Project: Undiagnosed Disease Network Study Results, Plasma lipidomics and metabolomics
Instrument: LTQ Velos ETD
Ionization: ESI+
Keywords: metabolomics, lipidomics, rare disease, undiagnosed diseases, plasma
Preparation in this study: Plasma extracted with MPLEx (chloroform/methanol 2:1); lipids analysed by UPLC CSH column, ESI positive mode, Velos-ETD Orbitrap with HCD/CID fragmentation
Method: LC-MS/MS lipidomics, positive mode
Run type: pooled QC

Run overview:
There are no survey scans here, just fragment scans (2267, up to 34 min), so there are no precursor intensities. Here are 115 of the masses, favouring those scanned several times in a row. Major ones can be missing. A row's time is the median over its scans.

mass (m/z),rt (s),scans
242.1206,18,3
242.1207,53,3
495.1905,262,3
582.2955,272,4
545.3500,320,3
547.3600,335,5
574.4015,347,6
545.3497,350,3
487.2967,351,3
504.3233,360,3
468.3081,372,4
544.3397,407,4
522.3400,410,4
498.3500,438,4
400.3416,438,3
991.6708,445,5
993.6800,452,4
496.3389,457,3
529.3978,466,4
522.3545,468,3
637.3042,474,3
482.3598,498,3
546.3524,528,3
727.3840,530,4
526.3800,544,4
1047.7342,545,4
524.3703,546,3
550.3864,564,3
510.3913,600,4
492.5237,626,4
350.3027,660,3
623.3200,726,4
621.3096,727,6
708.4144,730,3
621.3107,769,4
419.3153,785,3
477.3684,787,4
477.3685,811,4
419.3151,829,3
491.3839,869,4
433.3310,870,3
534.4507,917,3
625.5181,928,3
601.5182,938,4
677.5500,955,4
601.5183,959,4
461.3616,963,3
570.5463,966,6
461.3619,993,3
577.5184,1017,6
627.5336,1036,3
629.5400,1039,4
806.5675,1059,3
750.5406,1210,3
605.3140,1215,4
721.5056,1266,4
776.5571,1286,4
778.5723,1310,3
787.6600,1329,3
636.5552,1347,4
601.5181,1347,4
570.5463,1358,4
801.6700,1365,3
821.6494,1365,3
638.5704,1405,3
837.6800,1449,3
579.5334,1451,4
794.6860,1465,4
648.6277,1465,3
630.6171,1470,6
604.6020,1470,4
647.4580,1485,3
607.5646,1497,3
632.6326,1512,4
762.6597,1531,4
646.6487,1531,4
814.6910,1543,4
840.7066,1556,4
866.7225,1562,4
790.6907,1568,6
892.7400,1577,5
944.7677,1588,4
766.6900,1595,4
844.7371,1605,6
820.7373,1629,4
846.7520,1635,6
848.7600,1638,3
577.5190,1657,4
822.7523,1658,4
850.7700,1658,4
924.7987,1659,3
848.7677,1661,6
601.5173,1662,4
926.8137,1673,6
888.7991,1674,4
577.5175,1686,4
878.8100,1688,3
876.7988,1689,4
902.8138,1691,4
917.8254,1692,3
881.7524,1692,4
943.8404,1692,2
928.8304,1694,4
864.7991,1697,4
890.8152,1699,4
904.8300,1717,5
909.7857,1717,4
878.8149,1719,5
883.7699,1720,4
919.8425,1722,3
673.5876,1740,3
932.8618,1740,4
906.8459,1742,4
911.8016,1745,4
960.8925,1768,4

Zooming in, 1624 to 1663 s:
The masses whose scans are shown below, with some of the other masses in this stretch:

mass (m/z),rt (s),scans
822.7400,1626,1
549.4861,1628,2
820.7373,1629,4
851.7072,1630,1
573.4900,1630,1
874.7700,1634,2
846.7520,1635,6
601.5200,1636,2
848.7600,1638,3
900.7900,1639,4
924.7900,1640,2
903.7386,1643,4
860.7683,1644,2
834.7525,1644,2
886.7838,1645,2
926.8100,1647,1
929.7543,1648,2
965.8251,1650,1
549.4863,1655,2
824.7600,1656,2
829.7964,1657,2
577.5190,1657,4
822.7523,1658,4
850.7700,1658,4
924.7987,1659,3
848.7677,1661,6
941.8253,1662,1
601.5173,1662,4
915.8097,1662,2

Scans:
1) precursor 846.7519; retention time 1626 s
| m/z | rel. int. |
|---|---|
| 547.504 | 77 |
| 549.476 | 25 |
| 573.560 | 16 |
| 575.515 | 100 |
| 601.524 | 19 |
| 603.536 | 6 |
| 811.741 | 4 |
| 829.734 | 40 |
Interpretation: Tentative composition C53H100NO6+.

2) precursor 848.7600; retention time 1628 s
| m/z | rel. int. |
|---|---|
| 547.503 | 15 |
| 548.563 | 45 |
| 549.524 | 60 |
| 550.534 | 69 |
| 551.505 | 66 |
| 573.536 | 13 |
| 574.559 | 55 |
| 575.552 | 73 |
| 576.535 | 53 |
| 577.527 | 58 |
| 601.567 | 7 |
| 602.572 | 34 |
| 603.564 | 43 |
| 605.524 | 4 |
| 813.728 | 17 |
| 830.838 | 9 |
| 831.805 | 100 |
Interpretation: Ion formula C53H100NO6+; adduct and structure open. The selected precursor is its M+2 isotope peak.

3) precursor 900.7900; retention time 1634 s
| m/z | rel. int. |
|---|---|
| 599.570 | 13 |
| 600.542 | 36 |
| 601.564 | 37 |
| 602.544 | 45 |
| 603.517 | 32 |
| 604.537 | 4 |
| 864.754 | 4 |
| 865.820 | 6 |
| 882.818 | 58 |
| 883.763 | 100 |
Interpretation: Ion formula C57H104NO6+; adduct and structure open. The selected precursor is its M+2 isotope peak.

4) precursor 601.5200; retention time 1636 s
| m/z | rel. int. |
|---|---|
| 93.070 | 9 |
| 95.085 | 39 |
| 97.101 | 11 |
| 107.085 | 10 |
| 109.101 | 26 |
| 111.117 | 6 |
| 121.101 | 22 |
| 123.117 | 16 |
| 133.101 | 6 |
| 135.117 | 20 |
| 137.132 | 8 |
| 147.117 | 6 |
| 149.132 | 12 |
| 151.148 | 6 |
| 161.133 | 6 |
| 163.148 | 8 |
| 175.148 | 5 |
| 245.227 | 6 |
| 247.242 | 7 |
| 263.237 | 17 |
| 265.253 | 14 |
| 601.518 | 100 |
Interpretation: Likely formula C39H70O5 ([M+H-H2O]+, ion C39H69O4+). Estimated probability 0.85.
Assigned peaks: 93.070 = C7H9+; 95.085 = C7H11+; 97.101 = C7H13+; 107.085 = C8H11+; 109.101 = C8H13+; 111.117 = C8H15+; 121.101 = C9H13+; 123.117 = C9H15+; 133.101 = C10H13+; 135.117 = C10H15+; 137.132 = C10H17+; 147.117 = C11H15+; 149.132 = C11H17+; 151.148 = C11H19+; 161.133 = C12H17+; 163.148 = C12H19+; 175.148 = C13H19+; 245.227 = C18H29+; 247.242 = C18H31+; 263.237 = C18H31O+; 265.253 = C18H33O+; 601.518 = precursor

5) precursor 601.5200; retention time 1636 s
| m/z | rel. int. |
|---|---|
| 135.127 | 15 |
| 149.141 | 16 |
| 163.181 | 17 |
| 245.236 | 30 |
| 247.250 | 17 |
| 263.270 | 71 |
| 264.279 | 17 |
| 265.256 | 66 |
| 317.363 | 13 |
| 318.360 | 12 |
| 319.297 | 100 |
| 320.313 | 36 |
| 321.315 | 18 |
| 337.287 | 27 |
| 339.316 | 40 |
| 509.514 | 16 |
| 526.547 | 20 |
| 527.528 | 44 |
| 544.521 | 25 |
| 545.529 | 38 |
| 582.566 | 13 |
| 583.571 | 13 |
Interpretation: Tentative composition C39H69O4+. A better scan would help confirm this.

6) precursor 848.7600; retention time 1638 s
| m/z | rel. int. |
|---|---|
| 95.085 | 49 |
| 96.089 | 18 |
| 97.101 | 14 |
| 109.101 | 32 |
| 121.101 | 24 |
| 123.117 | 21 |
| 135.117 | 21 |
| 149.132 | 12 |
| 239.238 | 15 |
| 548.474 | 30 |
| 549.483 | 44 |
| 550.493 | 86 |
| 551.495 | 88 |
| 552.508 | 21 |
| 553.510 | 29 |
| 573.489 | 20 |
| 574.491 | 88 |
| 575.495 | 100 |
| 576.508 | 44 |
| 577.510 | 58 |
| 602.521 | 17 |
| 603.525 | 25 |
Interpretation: Ion formula C53H100NO6+; adduct and structure open. The selected precursor is its M+2 isotope peak.

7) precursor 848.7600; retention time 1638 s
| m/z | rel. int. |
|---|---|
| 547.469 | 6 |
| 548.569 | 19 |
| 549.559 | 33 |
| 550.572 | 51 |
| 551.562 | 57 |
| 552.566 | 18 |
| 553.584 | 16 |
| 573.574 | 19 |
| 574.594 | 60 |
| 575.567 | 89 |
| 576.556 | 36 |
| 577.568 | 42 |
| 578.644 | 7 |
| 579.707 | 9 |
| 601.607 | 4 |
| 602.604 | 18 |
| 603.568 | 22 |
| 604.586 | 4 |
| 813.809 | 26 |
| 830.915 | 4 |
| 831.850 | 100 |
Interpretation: Tentative composition C53H100NO6+. The selected precursor is its M+2 isotope peak.

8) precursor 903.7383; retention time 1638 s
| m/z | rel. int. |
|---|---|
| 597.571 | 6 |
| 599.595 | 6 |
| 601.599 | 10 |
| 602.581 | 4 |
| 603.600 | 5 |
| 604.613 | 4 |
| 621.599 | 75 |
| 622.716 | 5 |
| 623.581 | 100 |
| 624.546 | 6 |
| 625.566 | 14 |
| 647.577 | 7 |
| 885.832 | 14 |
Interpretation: Ion formula C57H100NaO6+; adduct and structure open. A better scan would help confirm this.

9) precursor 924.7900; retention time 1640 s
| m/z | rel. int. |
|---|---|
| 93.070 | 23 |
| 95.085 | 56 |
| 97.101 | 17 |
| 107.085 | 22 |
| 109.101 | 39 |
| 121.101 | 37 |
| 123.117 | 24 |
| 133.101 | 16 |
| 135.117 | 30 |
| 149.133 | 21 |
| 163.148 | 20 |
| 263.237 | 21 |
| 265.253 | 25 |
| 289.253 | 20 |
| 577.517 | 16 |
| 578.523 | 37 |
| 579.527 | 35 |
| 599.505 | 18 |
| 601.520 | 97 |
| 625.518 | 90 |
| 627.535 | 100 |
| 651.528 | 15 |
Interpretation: Tentative composition C59H104NO6+.

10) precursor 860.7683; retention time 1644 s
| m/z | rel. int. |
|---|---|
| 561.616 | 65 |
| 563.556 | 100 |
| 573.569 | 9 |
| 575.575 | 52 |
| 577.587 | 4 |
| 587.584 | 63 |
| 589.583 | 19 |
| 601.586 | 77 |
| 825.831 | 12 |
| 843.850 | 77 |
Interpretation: Ion formula C54H102NO6+; adduct and structure open. A better scan would help confirm this.

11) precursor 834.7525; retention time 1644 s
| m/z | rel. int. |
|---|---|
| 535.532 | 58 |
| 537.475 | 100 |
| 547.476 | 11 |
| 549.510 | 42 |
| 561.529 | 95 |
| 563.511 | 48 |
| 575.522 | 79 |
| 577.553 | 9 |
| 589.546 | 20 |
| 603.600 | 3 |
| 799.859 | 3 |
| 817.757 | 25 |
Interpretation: Ion formula C52H100NO6+; adduct and structure open.

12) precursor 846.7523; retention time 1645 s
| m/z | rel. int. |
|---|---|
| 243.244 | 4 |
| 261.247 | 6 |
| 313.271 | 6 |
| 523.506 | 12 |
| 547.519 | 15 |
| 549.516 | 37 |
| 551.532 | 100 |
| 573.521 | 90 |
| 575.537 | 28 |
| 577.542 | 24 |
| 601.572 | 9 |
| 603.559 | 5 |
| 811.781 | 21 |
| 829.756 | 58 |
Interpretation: Ion formula C53H100NO6+; adduct and structure open. A better scan would help confirm this.

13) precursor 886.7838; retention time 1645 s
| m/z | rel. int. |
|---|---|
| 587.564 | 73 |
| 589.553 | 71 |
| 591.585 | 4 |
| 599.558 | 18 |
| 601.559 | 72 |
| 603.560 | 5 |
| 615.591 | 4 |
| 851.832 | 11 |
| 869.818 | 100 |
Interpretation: Tentative composition C56H104NO6+.

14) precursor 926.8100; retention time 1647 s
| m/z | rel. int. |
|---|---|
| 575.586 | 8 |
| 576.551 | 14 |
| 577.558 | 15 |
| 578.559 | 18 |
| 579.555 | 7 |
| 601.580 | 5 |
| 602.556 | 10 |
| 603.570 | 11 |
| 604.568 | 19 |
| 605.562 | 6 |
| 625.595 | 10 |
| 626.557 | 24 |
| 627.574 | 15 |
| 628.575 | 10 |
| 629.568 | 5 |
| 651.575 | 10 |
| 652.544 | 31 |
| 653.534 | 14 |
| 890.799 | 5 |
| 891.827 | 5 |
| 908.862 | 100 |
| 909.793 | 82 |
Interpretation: Tentative composition C59H106NO6+. The selected precursor is its M+2 isotope peak.

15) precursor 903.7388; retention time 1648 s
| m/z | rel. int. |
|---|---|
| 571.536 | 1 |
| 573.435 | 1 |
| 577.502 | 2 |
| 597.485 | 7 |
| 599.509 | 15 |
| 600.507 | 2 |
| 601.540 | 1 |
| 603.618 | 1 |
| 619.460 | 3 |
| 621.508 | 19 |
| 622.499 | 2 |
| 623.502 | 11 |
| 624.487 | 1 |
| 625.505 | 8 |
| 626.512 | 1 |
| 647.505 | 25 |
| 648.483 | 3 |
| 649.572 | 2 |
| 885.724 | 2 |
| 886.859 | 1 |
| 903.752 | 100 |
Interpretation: Ion formula C57H100NaO6+; adduct and structure open. A better scan would help confirm this.

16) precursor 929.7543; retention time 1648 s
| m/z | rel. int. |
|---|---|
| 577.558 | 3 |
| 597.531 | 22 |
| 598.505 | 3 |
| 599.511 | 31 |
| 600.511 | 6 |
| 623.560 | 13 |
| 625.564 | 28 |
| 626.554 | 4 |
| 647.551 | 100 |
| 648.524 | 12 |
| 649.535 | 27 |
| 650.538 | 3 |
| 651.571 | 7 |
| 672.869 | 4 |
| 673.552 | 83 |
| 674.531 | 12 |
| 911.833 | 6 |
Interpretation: Ion formula C59H102NaO6+; adduct and structure open. A better scan would help confirm this.

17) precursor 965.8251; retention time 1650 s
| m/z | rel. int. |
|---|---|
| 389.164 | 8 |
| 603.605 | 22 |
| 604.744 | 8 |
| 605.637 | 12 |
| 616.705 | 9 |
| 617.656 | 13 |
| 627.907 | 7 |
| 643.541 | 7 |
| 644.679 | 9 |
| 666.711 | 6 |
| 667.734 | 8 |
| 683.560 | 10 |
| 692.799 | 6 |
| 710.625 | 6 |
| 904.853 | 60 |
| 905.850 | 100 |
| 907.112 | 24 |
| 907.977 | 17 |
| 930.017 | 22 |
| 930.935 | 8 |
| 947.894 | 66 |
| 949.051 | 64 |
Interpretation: Tentative composition C61H109N2O6+. This ion alone may not settle the call.

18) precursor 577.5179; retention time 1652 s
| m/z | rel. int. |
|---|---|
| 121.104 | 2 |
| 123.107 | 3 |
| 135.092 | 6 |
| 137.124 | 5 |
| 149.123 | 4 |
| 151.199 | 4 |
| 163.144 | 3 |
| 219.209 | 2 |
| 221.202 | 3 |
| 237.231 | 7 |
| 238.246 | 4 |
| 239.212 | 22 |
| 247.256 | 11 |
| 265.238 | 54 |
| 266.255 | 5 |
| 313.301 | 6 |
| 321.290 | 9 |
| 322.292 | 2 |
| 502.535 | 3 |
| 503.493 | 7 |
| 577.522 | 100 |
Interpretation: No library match. No confident formula. Fragments with one fitting formula: 163.144 C7H19N2O2+, 135.092 C8H11N2+.

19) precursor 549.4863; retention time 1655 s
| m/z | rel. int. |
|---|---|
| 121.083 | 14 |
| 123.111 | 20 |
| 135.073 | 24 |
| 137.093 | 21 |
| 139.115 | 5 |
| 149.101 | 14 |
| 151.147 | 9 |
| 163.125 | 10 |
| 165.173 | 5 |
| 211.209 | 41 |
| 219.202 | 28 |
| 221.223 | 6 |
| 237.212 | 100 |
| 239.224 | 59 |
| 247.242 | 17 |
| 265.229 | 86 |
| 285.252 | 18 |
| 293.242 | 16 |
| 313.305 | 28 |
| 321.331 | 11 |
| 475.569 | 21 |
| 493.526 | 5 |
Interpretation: Ion formula C35H65O4+; adduct and structure open. A better scan would help confirm this.

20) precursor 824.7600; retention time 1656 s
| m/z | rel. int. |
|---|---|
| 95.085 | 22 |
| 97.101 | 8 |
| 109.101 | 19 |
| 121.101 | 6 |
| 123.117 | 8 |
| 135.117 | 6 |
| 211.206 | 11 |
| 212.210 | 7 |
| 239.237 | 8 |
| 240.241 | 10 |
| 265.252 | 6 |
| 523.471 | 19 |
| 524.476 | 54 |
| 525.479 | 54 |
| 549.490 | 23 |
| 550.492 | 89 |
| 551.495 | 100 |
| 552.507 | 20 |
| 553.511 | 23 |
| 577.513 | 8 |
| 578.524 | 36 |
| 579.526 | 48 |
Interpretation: Ion formula C51H100NO6+; adduct and structure open. The selected precursor is its M+2 isotope peak.

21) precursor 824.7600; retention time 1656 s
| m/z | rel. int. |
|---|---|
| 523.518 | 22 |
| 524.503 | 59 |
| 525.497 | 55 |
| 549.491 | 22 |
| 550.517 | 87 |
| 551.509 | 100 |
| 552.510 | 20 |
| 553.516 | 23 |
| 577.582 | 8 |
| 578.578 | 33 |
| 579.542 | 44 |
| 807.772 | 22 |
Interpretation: Ion formula C51H100NO6+; adduct and structure open. The selected precursor is its M+2 isotope peak.

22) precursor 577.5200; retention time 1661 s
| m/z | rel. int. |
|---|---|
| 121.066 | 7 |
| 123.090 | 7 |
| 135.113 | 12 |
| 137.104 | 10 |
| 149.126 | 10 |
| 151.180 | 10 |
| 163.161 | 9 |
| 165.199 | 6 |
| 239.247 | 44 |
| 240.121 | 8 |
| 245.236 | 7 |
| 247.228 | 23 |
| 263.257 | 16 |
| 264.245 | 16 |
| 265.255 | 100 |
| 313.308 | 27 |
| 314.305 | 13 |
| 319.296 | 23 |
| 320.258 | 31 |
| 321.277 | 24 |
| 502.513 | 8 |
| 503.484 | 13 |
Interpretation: Ion formula C37H69O4+; adduct and structure open. A better scan would help confirm this.

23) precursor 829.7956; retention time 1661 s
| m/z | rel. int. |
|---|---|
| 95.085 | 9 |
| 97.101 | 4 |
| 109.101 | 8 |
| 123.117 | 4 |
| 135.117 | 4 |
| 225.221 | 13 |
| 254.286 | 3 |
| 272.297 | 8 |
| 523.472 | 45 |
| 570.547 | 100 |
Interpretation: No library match. No confident formula. Fragments with one fitting formula: 109.101 C8H13+, 95.085 C7H11+.

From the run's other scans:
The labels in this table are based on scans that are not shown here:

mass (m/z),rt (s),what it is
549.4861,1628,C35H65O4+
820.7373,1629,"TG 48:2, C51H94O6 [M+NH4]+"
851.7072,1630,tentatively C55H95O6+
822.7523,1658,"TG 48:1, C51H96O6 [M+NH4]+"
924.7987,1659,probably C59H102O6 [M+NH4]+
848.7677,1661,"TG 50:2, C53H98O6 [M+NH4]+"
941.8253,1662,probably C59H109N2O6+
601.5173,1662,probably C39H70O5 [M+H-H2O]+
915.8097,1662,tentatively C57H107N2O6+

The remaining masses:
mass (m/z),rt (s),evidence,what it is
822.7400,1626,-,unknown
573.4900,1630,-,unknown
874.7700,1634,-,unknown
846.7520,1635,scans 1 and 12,tentatively C53H100NO6+
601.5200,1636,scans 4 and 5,probably C39H70O5 [M+H-H2O]+
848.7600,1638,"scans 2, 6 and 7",perhaps an isotope peak of C53H100NO6+
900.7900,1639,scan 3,perhaps an isotope peak of C57H104NO6+
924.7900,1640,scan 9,perhaps an isotope peak of C59H104NO6+
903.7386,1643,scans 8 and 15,probably C57H100NaO6+
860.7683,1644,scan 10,probably C54H102NO6+
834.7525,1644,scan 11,probably C52H100NO6+
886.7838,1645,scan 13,tentatively C56H104NO6+
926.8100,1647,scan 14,perhaps an isotope peak of C59H106NO6+
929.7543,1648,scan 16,probably C59H102NaO6+
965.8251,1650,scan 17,tentatively C61H109N2O6+
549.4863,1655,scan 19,probably C35H65O4+
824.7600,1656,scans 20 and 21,perhaps an isotope peak of C51H100NO6+
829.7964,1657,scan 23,unknown
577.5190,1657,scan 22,probably C37H69O4+
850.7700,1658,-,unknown